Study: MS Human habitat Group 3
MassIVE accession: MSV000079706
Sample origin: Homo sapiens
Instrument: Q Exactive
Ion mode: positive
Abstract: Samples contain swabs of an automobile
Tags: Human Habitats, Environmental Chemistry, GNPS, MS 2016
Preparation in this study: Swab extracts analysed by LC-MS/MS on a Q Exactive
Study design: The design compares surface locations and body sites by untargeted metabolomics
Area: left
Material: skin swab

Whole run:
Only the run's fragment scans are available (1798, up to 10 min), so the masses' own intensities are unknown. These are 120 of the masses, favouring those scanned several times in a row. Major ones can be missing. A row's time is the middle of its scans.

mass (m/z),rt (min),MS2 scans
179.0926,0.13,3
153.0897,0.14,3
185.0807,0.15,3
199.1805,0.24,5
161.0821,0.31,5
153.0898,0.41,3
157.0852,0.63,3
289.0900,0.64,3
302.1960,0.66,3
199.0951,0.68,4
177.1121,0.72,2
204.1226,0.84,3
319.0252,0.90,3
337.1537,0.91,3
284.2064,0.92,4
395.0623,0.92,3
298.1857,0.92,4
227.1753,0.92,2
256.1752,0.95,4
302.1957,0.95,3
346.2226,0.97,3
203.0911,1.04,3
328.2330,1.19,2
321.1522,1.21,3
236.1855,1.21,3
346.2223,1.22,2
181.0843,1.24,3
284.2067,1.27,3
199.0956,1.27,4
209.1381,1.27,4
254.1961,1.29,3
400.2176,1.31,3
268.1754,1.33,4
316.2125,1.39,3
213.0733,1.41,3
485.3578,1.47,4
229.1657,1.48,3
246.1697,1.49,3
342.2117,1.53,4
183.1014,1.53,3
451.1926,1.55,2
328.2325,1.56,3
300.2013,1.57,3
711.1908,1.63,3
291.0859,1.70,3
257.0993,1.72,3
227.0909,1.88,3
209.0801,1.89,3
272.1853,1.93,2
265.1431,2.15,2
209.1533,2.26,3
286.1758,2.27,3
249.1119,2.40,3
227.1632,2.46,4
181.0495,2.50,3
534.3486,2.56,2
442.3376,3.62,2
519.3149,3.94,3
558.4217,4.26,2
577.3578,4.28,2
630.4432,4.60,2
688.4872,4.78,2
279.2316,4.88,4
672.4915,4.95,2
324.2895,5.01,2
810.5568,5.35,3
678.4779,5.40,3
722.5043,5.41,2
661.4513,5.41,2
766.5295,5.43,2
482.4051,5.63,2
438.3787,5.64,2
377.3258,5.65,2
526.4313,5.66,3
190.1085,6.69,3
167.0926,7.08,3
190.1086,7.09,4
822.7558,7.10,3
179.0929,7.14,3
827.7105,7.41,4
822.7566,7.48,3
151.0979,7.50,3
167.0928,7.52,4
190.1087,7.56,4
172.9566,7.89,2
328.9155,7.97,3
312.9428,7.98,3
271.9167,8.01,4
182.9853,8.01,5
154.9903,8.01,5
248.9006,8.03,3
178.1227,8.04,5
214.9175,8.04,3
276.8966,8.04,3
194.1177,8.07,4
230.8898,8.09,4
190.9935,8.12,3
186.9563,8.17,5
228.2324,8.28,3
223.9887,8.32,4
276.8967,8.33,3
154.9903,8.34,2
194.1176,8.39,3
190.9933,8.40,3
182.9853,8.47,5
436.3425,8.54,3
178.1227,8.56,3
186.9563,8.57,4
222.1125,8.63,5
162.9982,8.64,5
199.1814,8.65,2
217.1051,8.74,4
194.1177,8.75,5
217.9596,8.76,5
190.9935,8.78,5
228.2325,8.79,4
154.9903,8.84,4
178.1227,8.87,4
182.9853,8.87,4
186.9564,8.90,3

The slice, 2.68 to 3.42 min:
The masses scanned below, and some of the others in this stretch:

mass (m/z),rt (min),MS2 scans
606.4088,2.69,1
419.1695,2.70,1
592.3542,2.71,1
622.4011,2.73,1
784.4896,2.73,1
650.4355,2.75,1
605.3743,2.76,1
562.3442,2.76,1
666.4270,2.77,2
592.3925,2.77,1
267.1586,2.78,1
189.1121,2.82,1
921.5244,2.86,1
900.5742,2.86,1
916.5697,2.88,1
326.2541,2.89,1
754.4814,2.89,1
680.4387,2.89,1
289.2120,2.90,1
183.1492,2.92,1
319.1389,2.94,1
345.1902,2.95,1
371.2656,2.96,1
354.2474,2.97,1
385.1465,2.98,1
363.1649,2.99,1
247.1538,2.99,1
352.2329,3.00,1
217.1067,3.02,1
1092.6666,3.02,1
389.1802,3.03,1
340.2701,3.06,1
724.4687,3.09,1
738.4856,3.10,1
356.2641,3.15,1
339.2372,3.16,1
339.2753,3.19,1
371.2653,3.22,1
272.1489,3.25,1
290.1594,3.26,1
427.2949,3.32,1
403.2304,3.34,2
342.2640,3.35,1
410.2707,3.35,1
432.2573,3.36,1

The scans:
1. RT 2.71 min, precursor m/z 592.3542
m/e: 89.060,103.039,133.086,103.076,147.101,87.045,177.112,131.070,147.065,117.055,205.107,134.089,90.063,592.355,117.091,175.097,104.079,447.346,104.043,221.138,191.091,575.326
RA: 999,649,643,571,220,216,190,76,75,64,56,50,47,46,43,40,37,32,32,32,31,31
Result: Likely formula C25H50O14 ([M+NH4]+, ion C25H54NO14+).
Peak formulas, by exact mass:
  592.355: C25H54NO14+ precursor
  205.107: C9H17O5+
  175.097: C8H15O4+
  147.101: C7H15O3+
  147.065: C6H11O4+
  131.070: C6H11O3+
  117.091: C6H13O2+
  117.055: C5H9O3+
  103.076: C5H11O2+
  103.039: C4H7O3+
  89.060: C4H9O2+
  87.045: C4H7O2+
Candidates for C25H50O14 [M+NH4]+, with the chance of each:
  COC(=O)COCCOCCOCCOCCOCCOCCOCCOCCOCCOCCOCCO, p=0.18
  other, p=0.82

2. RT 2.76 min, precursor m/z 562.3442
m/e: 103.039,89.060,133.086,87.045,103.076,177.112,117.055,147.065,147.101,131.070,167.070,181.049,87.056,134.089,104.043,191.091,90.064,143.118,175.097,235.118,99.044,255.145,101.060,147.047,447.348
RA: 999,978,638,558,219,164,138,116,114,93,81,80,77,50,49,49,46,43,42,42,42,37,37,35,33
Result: Likely formula C24H48O13 ([M+NH4]+, ion C24H52NO13+).
Peak formulas, by exact mass:
  235.118: C10H19O6+
  191.091: C8H15O5+
  181.049: C9H9O4+
  175.097: C8H15O4+
  167.070: C9H11O3+
  147.101: C7H15O3+
  147.065: C6H11O4+
  131.070: C6H11O3+
  117.055: C5H9O3+
  103.076: C5H11O2+
  103.039: C4H7O3+
  99.044: C5H7O2+
  89.060: C4H9O2+
  87.045: C4H7O2+
Candidates for C24H48O13 [M+NH4]+, with the chance of each:
  CCOC(=O)COCCOCCOCCOCCOCCOCCOCCOCCOCCOCCO (in silico), p=0.19
  COC(=O)CCOCCOCCOCCOCCOCCOCCOCCOCCOCCOCCO, p=0.03
  other, p=0.78

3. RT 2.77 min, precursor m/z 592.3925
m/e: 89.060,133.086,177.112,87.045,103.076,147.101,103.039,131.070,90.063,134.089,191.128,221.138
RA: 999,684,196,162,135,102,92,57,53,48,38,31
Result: Level 3: related to the [M+NH4]+ ion of dodecaethylene glycol, OCCOCCOCCOCCOCCOCCOCCOCCOCCOCCOCCOCCO, with +C2H4 (+28.0313 Da). Ion C26H58NO13+, neutral C26H54O13. The scaffold is a hypothesis.
Peak formulas, by exact mass:
  221.138: C10H21O5+
  131.070: C6H11O3+
  89.060: C4H9O2+
  87.045: C4H7O2+

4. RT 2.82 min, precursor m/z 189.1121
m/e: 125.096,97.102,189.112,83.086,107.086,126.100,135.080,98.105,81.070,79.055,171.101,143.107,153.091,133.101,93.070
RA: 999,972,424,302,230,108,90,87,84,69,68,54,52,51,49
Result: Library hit: Azelaic acid; C9H16O4; [M+H]+; O=C(O)CCCCCCCC(=O)O.
Peak formulas, by exact mass:
  189.112: C9H17O4+ precursor
  171.101: C9H15O3+ (H2O lost)
  153.091: C9H13O2+ (2 H2O lost)
  143.107: C8H15O2+ (CH2O2 lost)
  135.080: C9H11O+ (3 H2O lost)
  125.096: C8H13O+ (CH2O2 + H2O lost)
  107.086: C8H11+
  97.102: C7H13+ (C2H4O4 lost)
  93.070: C7H9+
  83.086: C6H11+
  81.070: C6H9+
  79.055: C6H7+

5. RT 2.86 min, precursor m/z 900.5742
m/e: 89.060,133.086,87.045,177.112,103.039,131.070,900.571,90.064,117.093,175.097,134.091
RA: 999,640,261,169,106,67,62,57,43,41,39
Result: Ion formula probably C40H86NO20+.
Peak formulas, by exact mass:
  900.571: C40H86NO20+ precursor
  175.097: C8H15O4+
  131.070: C6H11O3+
  103.039: C4H7O3+
  89.060: C4H9O2+
  87.045: C4H7O2+

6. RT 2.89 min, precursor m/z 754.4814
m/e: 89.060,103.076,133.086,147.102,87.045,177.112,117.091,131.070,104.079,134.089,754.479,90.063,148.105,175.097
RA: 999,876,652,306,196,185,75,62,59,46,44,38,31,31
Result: Likely formula C33H68O17 ([M+NH4]+, ion C33H72NO17+).
Peak formulas, by exact mass:
  754.479: C33H72NO17+ precursor
  147.102: C7H15O3+
  131.070: C6H11O3+
  117.091: C6H13O2+
  103.076: C5H11O2+
  89.060: C4H9O2+
  87.045: C4H7O2+
Candidates for C33H68O17 [M+NH4]+, with the chance of each:
  COCCOCCOCCOCCOCCOCCOCCOCCOCCOCCOCCOCCOCCOCCOCCOCCO, p=0.48
  other, p=0.52

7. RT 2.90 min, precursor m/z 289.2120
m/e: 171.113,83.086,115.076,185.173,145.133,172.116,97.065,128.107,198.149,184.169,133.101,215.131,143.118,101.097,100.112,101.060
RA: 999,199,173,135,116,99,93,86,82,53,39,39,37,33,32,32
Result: Likely formula C14H28N2O4 ([M+H]+, ion C14H29N2O4+).
Peak formulas, by exact mass:
  198.149: C11H20NO2+ (C3H9NO2 lost)
  184.169: C11H22NO+
  171.113: C8H15N2O2+
  145.133: C7H17N2O+
  128.107: C7H14NO+
  115.076: C6H11O2+
  97.065: C6H9O+
  83.086: C6H11+

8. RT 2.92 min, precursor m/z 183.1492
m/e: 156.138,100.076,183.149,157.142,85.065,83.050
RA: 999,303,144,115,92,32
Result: Likely formula C10H18N2O ([M+H]+, ion C10H19N2O+).
Peak formulas, by exact mass:
  183.149: C10H19N2O+ precursor
  156.138: C9H18NO+ (HCN lost)
  100.076: C5H10NO+ (C5H9N lost)
  85.065: C5H9O+ (C5H10N2 lost)

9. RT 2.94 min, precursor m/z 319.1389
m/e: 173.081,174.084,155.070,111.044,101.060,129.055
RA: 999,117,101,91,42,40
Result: Composition C14H23O8+; not identified further. Possibly formed in the source.
Peak formulas, by exact mass:
  173.081: C8H13O4+
  155.070: C8H11O3+
  129.055: C6H9O3+
  111.044: C6H7O2+
  101.060: C5H9O2+

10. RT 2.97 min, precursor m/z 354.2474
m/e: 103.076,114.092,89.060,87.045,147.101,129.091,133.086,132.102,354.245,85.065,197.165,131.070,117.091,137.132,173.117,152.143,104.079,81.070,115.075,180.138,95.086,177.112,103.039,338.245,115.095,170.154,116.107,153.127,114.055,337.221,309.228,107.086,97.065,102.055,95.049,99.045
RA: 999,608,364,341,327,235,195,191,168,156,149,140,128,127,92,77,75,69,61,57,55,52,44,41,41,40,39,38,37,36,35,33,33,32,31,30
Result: Tentative formulas, best first: C16H36NO7+ 0.59. Assuming C16H36NO7+: fragment formulas: 180.138 C11H18NO+, 173.117 C9H17O3+, 152.143 C10H18N+, 147.101 C7H15O3+, 137.132 C10H17+, 131.070 C6H11O3+, 129.091 C7H13O2+, 117.091 C6H13O2+, 115.075 C6H11O2+, 103.076 C5H11O2+, 103.039 C4H7O3+, 95.086 C7H11+, 89.060 C4H9O2+, 87.045 C4H7O2+, 85.065 C5H9O+, 81.070 C6H9+.

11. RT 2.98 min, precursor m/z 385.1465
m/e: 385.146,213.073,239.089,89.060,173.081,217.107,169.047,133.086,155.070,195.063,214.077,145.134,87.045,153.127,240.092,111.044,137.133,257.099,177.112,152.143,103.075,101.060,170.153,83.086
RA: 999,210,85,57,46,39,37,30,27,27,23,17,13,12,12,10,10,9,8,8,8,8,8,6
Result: Likely formula C16H26O9 ([M+Na]+, ion C16H26NaO9+). Likely class: Carboxylic acids and derivatives.
Peak formulas, by exact mass:
  385.146: C16H26NaO9+ precursor
  239.089: C10H16NaO5+
  217.107: C10H17O5+
  213.073: C8H14NaO5+
  195.063: C8H12NaO4+
  173.081: C8H13O4+
  169.047: C6H10NaO4+
  155.070: C8H11O3+
  153.127: C10H17O+
  137.133: C10H17+
  111.044: C6H7O2+
  89.060: C4H9O2+
  87.045: C4H7O2+

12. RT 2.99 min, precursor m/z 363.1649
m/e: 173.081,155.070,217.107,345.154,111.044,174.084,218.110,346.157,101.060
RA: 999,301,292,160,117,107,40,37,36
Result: Appears at about the same time as scan 11, and together they fit one molecule, C16H26O9, as [M+Na]+ there and [M+H]+ here. Tentatively O=C(O)CCCCC(=O)OCCOCCOC(=O)CCCCC(=O)O (C16H26O9, [M+H]+).
Peak formulas, by exact mass:
  217.107: C10H17O5+
  173.081: C8H13O4+
  155.070: C8H11O3+
  111.044: C6H7O2+
Candidates for C16H26O9 [M+H]+, with the chance of each:
  O=C(O)CCCCC(=O)OCCOCCOC(=O)CCCCC(=O)O, p=0.57
  other, p=0.43

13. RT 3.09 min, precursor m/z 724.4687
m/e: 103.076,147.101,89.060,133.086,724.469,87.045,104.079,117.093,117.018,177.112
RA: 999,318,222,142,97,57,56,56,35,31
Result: Tentatively COCCOCCOCCOCCOCCOCCOCCOCCOCCOCCOCCOCCOCCOCCOCCOC (C32H66O16, [M+NH4]+). Likely class: Organooxygen compounds.
Peak formulas, by exact mass:
  724.469: C32H70NO16+ precursor
  147.101: C7H15O3+
  103.076: C5H11O2+
  89.060: C4H9O2+
  87.045: C4H7O2+
Candidates for C32H66O16 [M+NH4]+, with the chance of each:
  COCCOCCOCCOCCOCCOCCOCCOCCOCCOCCOCCOCCOCCOCCOCCOC, p=0.67
  other, p=0.33

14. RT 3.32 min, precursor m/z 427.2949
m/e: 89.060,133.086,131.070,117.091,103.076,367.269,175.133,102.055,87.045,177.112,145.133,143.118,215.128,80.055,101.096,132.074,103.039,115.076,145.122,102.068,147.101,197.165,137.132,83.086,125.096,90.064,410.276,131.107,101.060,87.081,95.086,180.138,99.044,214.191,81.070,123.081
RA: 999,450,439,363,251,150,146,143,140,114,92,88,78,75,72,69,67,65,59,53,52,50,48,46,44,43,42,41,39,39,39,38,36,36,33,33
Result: Small ions: 145.133 C7H17N2O+, 145.122 C8H17O2+, 143.118 C7H15N2O+, 131.070 C6H11O3+, 117.091 C6H13O2+, 115.076 C6H11O2+, 103.076 C5H11O2+, 103.039 C4H7O3+, 102.055 C4H8NO2+, 101.096 C6H13O+, 89.060 C4H9O2+, 87.045 C4H7O2+. Commonly read as 89.060 (polyethylene glycol unit), though other structures fit.

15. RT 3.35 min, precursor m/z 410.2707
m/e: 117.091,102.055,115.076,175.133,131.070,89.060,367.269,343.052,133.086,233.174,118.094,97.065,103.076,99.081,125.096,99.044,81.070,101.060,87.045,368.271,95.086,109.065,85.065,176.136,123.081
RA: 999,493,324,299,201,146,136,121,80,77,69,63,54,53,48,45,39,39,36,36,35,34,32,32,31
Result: Tentative formulas, best first: C23H40NO3S+ 0.16. Small ions: 131.070 C6H11O3+, 117.091 C6H13O2+, 115.076 C6H11O2+, 103.076 C5H11O2+, 102.055 C4H8NO2+, 99.081 C6H11O+, 97.065 C6H9O+, 89.060 C4H9O2+.

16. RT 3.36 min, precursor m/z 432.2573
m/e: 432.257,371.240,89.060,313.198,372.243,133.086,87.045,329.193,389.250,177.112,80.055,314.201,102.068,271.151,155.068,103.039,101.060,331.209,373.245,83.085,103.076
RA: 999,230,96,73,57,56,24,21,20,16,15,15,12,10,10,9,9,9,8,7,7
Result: Small ions: 89.060 C4H9O2+, 87.045 C4H7O2+. Commonly read as 89.060 (polyethylene glycol unit), though other structures fit.

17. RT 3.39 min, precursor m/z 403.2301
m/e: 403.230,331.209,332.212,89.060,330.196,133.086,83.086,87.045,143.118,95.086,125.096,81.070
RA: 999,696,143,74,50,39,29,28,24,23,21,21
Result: Likely formula C18H36O8 ([M+Na]+, ion C18H36NaO8+). This scan alone may not settle the call.
Peak formulas, by exact mass:
  403.230: C18H36NaO8+ precursor
  331.209: C15H32NaO6+ (C3H4O2 lost)
  89.060: C4H9O2+
  87.045: C4H7O2+
  83.086: C6H11+
Candidates for C18H36O8 [M+Na]+, with the chance of each:
  CCC(C)COCCOCCOCCOCCOCCOCCC(=O)O, p=0.27
  CCCCCOCCOCCOCCOCCOCCOCCC(=O)O, p=0.24
  other, p=0.49

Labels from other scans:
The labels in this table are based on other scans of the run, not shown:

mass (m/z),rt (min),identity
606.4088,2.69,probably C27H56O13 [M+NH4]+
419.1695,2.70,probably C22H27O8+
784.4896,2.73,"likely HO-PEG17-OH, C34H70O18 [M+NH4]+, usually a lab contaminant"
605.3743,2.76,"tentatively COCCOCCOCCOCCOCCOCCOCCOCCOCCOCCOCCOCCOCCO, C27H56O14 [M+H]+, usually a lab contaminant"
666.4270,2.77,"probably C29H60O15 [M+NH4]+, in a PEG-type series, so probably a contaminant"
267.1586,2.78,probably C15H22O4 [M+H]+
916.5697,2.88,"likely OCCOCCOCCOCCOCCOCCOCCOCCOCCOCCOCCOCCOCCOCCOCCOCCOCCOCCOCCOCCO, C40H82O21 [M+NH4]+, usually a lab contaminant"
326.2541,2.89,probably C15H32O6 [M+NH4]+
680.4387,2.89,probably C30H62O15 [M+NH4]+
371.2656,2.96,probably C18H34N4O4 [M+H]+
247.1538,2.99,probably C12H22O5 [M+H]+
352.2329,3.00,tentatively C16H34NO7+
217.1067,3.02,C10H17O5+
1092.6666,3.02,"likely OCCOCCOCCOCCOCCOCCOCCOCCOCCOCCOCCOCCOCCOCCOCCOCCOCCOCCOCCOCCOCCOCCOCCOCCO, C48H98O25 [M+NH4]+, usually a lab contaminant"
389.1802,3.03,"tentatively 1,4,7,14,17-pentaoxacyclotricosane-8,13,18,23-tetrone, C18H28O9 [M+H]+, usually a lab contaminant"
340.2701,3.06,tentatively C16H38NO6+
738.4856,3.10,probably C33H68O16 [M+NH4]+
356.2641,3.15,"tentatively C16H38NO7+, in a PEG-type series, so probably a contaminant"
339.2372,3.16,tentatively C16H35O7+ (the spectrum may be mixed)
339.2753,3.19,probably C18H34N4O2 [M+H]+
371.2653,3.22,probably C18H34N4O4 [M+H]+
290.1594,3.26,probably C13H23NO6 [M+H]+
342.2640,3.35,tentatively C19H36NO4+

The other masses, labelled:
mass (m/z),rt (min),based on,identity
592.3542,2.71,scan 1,probably C25H50O14 [M+NH4]+
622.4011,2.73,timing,"probably [M+NH4]+ of the molecule that gives 605.3743 (tentatively COCCOCCOCCOCCOCCOCCOCCOCCOCCOCCOCCOCCOCCO), usually a lab contaminant"
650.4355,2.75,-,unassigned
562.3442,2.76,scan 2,probably C24H48O13 [M+NH4]+
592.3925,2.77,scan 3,"probably C26H54O13 [M+NH4]+, in a PEG-type series, so probably a contaminant"
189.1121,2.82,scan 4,"putatively Azelaic acid, C9H16O4 [M+H]+"
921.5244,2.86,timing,"probably [M+Na]+ of the molecule that gives 916.5697 (C40H82O21), usually a lab contaminant"
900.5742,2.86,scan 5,tentatively C40H86NO20+
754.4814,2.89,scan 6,"probably C33H68O17 [M+NH4]+, in a PEG-type series, so probably a contaminant"
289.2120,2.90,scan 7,probably C14H28N2O4 [M+H]+
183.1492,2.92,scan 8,probably C10H18N2O [M+H]+
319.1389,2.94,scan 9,C14H23O8+
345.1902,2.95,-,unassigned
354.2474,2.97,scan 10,unassigned
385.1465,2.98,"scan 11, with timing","probably [M+Na]+ of the molecule that gives 363.1649 (tentatively O=C(O)CCCCC(=O)OCCOCCOC(=O)CCCCC(=O)O), usually a lab contaminant"
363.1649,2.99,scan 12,"tentatively O=C(O)CCCCC(=O)OCCOCCOC(=O)CCCCC(=O)O, C16H26O9 [M+H]+, usually a lab contaminant"
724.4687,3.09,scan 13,"tentatively COCCOCCOCCOCCOCCOCCOCCOCCOCCOCCOCCOCCOCCOCCOCCOC, C32H66O16 [M+NH4]+, usually a lab contaminant"
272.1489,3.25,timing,probably [M+H-H2O]+ of the molecule that gives 290.1594 (C13H23NO6)
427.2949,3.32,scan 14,unassigned
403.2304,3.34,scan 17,probably C18H36O8 [M+Na]+
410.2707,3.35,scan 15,unassigned
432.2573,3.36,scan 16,unassigned

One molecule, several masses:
- At 2.76 min, 2 masses probably come from one molecule, tentatively COCCOCCOCCOCCOCCOCCOCCOCCOCCOCCOCCOCCOCCO (C27H56O14), usually a lab contaminant: 605.3743 [M+H]+ and 622.4011 [M+NH4]+.
- At 2.88 min, 2 masses probably come from one molecule, likely OCCOCCOCCOCCOCCOCCOCCOCCOCCOCCOCCOCCOCCOCCOCCOCCOCCOCCOCCOCCO (C40H82O21), usually a lab contaminant: 916.5697 [M+NH4]+ and 921.5244 [M+Na]+.
- At 2.99 min, 2 masses probably come from one molecule, tentatively O=C(O)CCCCC(=O)OCCOCCOC(=O)CCCCC(=O)O (C16H26O9), usually a lab contaminant: 363.1649 [M+H]+ and 385.1465 [M+Na]+.
- At 3.26 min, 2 masses probably come from one molecule, C13H23NO6: 290.1594 [M+H]+ and 272.1489 [M+H-H2O]+.